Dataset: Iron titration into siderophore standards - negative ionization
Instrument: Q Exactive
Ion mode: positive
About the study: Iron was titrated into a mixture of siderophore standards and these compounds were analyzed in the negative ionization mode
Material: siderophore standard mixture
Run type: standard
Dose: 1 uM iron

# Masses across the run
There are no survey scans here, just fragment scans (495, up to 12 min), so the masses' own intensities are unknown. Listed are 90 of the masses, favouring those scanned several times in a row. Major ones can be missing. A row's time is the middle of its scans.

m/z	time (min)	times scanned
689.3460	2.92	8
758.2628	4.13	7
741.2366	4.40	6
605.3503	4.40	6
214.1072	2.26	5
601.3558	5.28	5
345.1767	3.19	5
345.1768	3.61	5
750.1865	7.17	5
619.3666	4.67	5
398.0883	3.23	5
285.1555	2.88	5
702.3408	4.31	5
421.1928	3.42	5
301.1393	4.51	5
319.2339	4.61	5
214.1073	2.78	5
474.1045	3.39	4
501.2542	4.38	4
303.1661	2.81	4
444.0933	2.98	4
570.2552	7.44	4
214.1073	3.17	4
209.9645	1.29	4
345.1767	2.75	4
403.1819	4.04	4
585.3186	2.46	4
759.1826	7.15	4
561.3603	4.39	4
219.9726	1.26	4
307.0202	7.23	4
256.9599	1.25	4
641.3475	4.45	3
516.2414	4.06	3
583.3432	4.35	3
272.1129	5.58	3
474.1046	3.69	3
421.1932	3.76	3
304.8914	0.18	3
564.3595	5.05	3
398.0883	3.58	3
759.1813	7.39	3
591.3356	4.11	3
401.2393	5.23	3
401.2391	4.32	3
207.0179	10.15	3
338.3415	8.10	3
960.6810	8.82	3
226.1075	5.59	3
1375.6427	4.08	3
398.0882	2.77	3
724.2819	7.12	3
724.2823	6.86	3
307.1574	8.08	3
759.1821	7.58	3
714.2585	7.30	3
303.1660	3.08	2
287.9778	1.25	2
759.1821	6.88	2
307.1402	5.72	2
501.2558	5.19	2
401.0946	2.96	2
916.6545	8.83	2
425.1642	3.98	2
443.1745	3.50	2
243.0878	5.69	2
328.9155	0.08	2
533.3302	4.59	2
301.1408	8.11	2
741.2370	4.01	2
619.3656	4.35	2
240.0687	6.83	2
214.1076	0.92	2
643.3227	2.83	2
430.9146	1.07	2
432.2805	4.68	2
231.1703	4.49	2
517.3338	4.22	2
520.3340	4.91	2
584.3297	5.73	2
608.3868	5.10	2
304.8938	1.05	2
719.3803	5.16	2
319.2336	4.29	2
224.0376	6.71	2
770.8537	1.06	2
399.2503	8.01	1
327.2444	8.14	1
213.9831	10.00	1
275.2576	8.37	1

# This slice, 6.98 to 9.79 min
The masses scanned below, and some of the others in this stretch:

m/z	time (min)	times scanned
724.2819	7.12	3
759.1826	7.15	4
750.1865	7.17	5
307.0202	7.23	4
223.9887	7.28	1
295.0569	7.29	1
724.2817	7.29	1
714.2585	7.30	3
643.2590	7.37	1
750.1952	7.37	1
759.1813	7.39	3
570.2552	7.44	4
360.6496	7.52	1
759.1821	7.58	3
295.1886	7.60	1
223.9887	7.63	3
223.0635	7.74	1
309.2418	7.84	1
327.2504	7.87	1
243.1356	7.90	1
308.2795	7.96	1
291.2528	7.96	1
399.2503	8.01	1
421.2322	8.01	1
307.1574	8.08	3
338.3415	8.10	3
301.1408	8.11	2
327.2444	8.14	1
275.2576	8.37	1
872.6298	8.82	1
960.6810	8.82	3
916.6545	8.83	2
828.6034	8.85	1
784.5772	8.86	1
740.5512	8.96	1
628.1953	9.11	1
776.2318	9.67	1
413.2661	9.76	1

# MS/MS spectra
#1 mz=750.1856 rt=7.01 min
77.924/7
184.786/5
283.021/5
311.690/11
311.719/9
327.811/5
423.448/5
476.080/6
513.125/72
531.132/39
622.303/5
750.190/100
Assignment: Ranked ion formulas (unconfirmed): C37H36NO14S+ 0.10.

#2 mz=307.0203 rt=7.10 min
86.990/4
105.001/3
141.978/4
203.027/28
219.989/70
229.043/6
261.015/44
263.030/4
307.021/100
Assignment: Tentatively O=C(O)C1CSC(c2csc(-c3ccccc3O)n2)=N1 (C13H10N2O3S2, [M+H]+). Estimated probability 0.55. Class: Carboxylic acids and derivatives.
Possible structures for C13H10N2O3S2 [M+H]+ (probability):
- 55% O=C(O)C1CSC(c2csc(-c3ccccc3O)n2)=N1
- 6% C=COc1ccc2nc(C3=NC(C(=O)O)CS3)sc2c1
- 3% O=C(O)C1CSC(C=Cc2nc3ccc(O)cc3s2)=N1
- 36% none of these
Annotated peaks:
- 86.990 C3H3OS+
- 105.001 C3H5O2S+
- 141.978 C5H4NS2+
- 203.027 C10H7N2OS+
- 219.989 C10H6NOS2+
- 229.043 C12H9N2OS+
- 261.015 C12H9N2OS2+
- 263.030 C12H11N2OS2+
- 307.021 precursor

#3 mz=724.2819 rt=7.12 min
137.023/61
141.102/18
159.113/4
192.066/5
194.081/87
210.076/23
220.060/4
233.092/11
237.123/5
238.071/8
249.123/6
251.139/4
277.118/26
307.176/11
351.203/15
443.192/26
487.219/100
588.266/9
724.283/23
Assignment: Ion formula probably C35H42N5O12+. Estimated probability 0.59.
Annotated peaks:
- 137.023 C7H5O3+
- 141.102 C7H13N2O+
- 159.113 C7H15N2O2+
- 192.066 C10H10NO3+
- 194.081 C10H12NO3+
- 210.076 C10H12NO4+
- 220.060 C11H10NO4+
- 233.092 C12H13N2O3+
- 237.123 C12H17N2O3+
- 238.071 C11H12NO5+
- 251.139 C13H19N2O3+
- 277.118 C14H17N2O4+
- 351.203 C17H27N4O4+
- 588.266 C28H38N5O9+
- 724.283 precursor

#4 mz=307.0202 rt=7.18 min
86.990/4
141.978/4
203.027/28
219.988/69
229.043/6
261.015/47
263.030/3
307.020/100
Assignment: Tentatively O=C(O)C1CSC(c2csc(-c3ccccc3O)n2)=N1 (C13H10N2O3S2, [M+H]+). Estimated probability 0.55.
Possible structures for C13H10N2O3S2 [M+H]+ (probability):
- 55% O=C(O)C1CSC(c2csc(-c3ccccc3O)n2)=N1
- 6% C=COc1ccc2nc(C3=NC(C(=O)O)CS3)sc2c1
- 3% O=C(O)C1CSC(C=Cc2nc3ccc(O)cc3s2)=N1
- 36% none of these
Annotated peaks:
- 86.990 C3H3OS+
- 141.978 C5H4NS2+
- 203.027 C10H7N2OS+
- 219.988 C10H6NOS2+
- 229.043 C12H9N2OS+
- 261.015 C12H9N2OS2+
- 263.030 C12H11N2OS2+
- 307.020 precursor

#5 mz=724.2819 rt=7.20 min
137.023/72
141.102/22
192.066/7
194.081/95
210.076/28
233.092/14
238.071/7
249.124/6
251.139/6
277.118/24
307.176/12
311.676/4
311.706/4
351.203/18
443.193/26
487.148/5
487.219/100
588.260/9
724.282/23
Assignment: Ion formula probably C35H42N5O12+. Estimated probability 0.59.
Annotated peaks:
- 137.023 C7H5O3+
- 141.102 C7H13N2O+
- 192.066 C10H10NO3+
- 194.081 C10H12NO3+
- 210.076 C10H12NO4+
- 233.092 C12H13N2O3+
- 238.071 C11H12NO5+
- 249.124 C13H17N2O3+
- 251.139 C13H19N2O3+
- 277.118 C14H17N2O4+
- 351.203 C17H27N4O4+
- 724.282 precursor

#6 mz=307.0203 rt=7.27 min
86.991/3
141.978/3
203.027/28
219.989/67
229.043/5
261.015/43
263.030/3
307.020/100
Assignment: Tentatively O=C(O)C1CSC(c2csc(-c3ccccc3O)n2)=N1 (C13H10N2O3S2, [M+H]+). Estimated probability 0.55.
Possible structures for C13H10N2O3S2 [M+H]+ (probability):
- 55% O=C(O)C1CSC(c2csc(-c3ccccc3O)n2)=N1
- 6% C=COc1ccc2nc(C3=NC(C(=O)O)CS3)sc2c1
- 3% O=C(O)C1CSC(C=Cc2nc3ccc(O)cc3s2)=N1
- 36% none of these
Annotated peaks:
- 86.991 C3H3OS+
- 141.978 C5H4NS2+
- 203.027 C10H7N2OS+
- 219.989 C10H6NOS2+
- 229.043 C12H9N2OS+
- 261.015 C12H9N2OS2+
- 263.030 C12H11N2OS2+
- 307.020 precursor

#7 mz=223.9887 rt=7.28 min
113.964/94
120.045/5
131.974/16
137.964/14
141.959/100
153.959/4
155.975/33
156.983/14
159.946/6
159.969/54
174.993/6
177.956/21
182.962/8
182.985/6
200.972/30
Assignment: Reads as inorganic or metal-containing ion. Estimated probability 0.80.

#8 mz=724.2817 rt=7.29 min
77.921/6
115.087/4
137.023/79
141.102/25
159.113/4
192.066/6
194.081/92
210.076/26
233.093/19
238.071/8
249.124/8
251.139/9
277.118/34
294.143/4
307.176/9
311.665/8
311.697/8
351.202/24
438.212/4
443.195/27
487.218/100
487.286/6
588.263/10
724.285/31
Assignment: Ion formula probably C35H42N5O12+. Estimated probability 0.59.
Annotated peaks:
- 115.087 C5H11N2O+
- 137.023 C7H5O3+
- 141.102 C7H13N2O+
- 159.113 C7H15N2O2+
- 192.066 C10H10NO3+
- 194.081 C10H12NO3+
- 210.076 C10H12NO4+
- 233.093 C12H13N2O3+
- 238.071 C11H12NO5+
- 249.124 C13H17N2O3+
- 251.139 C13H19N2O3+
- 277.118 C14H17N2O4+
- 438.212 C22H32NO8+
- 487.286 C33H35N4+
- 724.285 precursor

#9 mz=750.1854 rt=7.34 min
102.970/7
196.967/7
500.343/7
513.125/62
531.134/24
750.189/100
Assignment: Ranked ion formulas (unconfirmed): C23H43N3NaO19P2+ 0.09.

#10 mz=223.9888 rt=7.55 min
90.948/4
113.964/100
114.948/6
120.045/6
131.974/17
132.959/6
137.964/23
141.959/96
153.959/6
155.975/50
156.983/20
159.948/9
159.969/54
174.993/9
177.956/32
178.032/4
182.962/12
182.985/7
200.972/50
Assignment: Reads as inorganic or metal-containing ion. Estimated probability 0.80.

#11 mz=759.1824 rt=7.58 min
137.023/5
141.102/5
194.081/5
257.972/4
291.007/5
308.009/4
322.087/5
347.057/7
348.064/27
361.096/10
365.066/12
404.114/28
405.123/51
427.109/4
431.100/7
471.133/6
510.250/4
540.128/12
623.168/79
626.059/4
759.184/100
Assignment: Fragments with one fitting formula: 141.102 C7H13N2O+, 137.023 C7H5O3+.

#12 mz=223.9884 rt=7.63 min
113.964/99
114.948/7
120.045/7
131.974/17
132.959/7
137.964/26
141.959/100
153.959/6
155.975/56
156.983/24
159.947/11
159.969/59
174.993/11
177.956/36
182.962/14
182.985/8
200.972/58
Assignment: Reads as inorganic or metal-containing ion. Estimated probability 0.80.

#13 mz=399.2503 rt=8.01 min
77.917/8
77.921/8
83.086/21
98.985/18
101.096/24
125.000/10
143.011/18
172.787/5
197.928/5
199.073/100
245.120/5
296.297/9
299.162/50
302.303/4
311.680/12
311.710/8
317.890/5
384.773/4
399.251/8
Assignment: [M+H]+ of C18H39O7P, probably Tri(butoxyethyl)phosphate, CCCCOCCOP(=O)(OCCOCCCC)OCCOCCCC. Estimated probability 0.88. Class: Organic phosphoric acids and derivatives.
Possible structures for C18H39O7P [M+H]+ (probability):
- 88% Tri(butoxyethyl)phosphate, CCCCOCCOP(=O)(OCCOCCCC)OCCOCCCC
- 12% none of these
Annotated peaks:
- 83.086 C6H11+
- 98.985 H4O4P+
- 101.096 C6H13O+ from *CCOCCCC
- 125.000 C2H6O4P+
- 143.011 C2H8O5P+
- 199.073 C6H16O5P+
- 299.162 C12H28O6P+ from *OP(=O)(OCCOCCCC)OCCOCCCC
- 399.251 precursor

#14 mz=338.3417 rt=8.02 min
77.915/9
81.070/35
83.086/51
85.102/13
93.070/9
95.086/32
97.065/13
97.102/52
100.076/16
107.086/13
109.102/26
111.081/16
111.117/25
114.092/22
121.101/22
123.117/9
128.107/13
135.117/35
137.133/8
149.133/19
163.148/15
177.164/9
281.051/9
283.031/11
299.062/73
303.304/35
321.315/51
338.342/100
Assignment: Precursor loses NH3 to 321.315, H2O + NH3 to 303.304. Fragments with one fitting formula: 137.133 C10H17+, 135.117 C10H15+, 128.107 C7H14NO+, 123.117 C9H15+, 121.101 C9H13+, 114.092 C6H12NO+, 111.117 C8H15+, 111.081 C7H11O+, 109.102 C8H13+, 107.086 C8H11+, 100.076 C5H10NO+, 97.102 C7H13+, 97.065 C6H9O+, 95.086 C7H11+, 93.070 C7H9+, 85.102 C6H13+.

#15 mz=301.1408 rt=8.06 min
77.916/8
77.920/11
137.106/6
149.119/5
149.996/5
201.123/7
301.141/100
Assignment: Ion formula probably C16H22NaO4+. A better scan would help confirm this.

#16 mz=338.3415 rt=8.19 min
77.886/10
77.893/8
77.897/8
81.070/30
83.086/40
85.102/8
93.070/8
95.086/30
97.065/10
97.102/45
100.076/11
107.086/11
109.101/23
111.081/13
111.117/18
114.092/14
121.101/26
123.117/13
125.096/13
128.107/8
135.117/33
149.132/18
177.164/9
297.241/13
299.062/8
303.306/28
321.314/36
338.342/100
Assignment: C22H44NO+; most likely C22H43NO as [M+H]+. No structure assigned. Estimated probability 0.95.
Annotated peaks:
- 81.070 C6H9+
- 83.086 C6H11+
- 85.102 C6H13+
- 93.070 C7H9+
- 95.086 C7H11+
- 97.065 C6H9O+
- 97.102 C7H13+
- 100.076 C5H10NO+
- 107.086 C8H11+
- 109.101 C8H13+
- 111.081 C7H11O+
- 111.117 C8H15+
- 114.092 C6H12NO+
- 121.101 C9H13+
- 123.117 C9H15+
- 125.096 C8H13O+
- 128.107 C7H14NO+
- 135.117 C10H15+
- 149.132 C11H17+
- 177.164 C13H21+
- 303.306 C22H39+
- 321.314 C22H41O+
- 338.342 precursor

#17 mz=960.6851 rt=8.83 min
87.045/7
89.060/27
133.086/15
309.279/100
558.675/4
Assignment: Fragments with one fitting formula: 133.086 C6H13O3+, 89.060 C4H9O2+. Commonly read as 133.086 (polyethylene glycol unit), 89.060 (polyethylene glycol unit), though other structures fit.

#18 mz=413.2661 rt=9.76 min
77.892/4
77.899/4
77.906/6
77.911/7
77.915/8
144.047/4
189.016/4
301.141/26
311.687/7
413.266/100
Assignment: Tentatively Dioctyl Phthalate, CCCCCCCCOC(=O)c1ccccc1C(=O)OCCCCCCCC or a related isomer (C24H38O4, [M+Na]+).

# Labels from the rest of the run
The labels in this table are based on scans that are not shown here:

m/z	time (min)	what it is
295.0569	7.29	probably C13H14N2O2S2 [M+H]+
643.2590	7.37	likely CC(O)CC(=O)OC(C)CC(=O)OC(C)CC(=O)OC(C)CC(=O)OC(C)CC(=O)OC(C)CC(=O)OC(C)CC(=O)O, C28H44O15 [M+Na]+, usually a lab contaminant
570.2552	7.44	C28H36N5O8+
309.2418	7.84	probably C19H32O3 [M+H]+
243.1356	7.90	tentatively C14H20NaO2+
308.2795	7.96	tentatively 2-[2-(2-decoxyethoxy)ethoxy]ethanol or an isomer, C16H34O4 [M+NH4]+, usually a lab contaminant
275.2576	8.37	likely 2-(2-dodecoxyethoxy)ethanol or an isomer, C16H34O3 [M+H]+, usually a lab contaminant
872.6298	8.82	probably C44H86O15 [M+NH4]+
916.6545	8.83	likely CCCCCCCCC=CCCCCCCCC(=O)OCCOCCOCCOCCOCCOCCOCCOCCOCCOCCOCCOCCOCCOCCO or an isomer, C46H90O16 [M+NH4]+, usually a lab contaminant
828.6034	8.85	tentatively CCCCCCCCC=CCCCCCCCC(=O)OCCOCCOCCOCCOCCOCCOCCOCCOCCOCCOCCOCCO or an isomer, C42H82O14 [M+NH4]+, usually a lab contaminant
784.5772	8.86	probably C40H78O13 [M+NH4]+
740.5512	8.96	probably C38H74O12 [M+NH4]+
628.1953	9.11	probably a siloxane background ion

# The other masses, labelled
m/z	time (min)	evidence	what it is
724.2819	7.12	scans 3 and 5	tentatively C35H42N5O12+
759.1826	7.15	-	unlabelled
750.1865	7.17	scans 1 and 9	unlabelled
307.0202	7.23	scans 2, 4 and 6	tentatively O=C(O)C1CSC(c2csc(-c3ccccc3O)n2)=N1, C13H10N2O3S2 [M+H]+
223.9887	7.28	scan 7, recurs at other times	probably an inorganic or metal-containing ion (perhaps background, or a peak's tail)
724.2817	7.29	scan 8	tentatively C35H42N5O12+
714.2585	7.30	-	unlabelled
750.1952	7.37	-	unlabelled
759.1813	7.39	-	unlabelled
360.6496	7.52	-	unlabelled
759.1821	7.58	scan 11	unlabelled
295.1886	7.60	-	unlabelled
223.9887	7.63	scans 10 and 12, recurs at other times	probably an inorganic or metal-containing ion (perhaps background, or a peak's tail)
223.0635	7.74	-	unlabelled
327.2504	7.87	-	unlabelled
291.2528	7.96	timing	probably [M+H]+ of the molecule that gives 308.2795 (tentatively 2-[2-(2-decoxyethoxy)ethoxy]ethanol or an isomer), usually a lab contaminant
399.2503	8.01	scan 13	likely Tri(butoxyethyl)phosphate, C18H39O7P [M+H]+, usually a lab contaminant
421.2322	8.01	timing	probably [M+Na]+ of the molecule that gives 399.2503 (likely Tri(butoxyethyl)phosphate), usually a lab contaminant
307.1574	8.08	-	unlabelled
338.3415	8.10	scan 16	probably C22H43NO [M+H]+
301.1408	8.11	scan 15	tentatively C16H22NaO4+
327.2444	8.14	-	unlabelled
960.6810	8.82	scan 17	unlabelled
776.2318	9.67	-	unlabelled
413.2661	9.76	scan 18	tentatively Dioctyl Phthalate or an isomer, C24H38O4 [M+Na]+, usually a lab contaminant

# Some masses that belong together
- At 7.96 min, 2 masses probably come from one molecule, tentatively 2-[2-(2-decoxyethoxy)ethoxy]ethanol or an isomer (C16H34O4), usually a lab contaminant: 308.2795 [M+NH4]+ and 291.2528 [M+H]+.
- At 8.01 min, 2 masses probably come from one molecule, likely Tri(butoxyethyl)phosphate (C18H39O7P), usually a lab contaminant: 399.2503 [M+H]+ and 421.2322 [M+Na]+.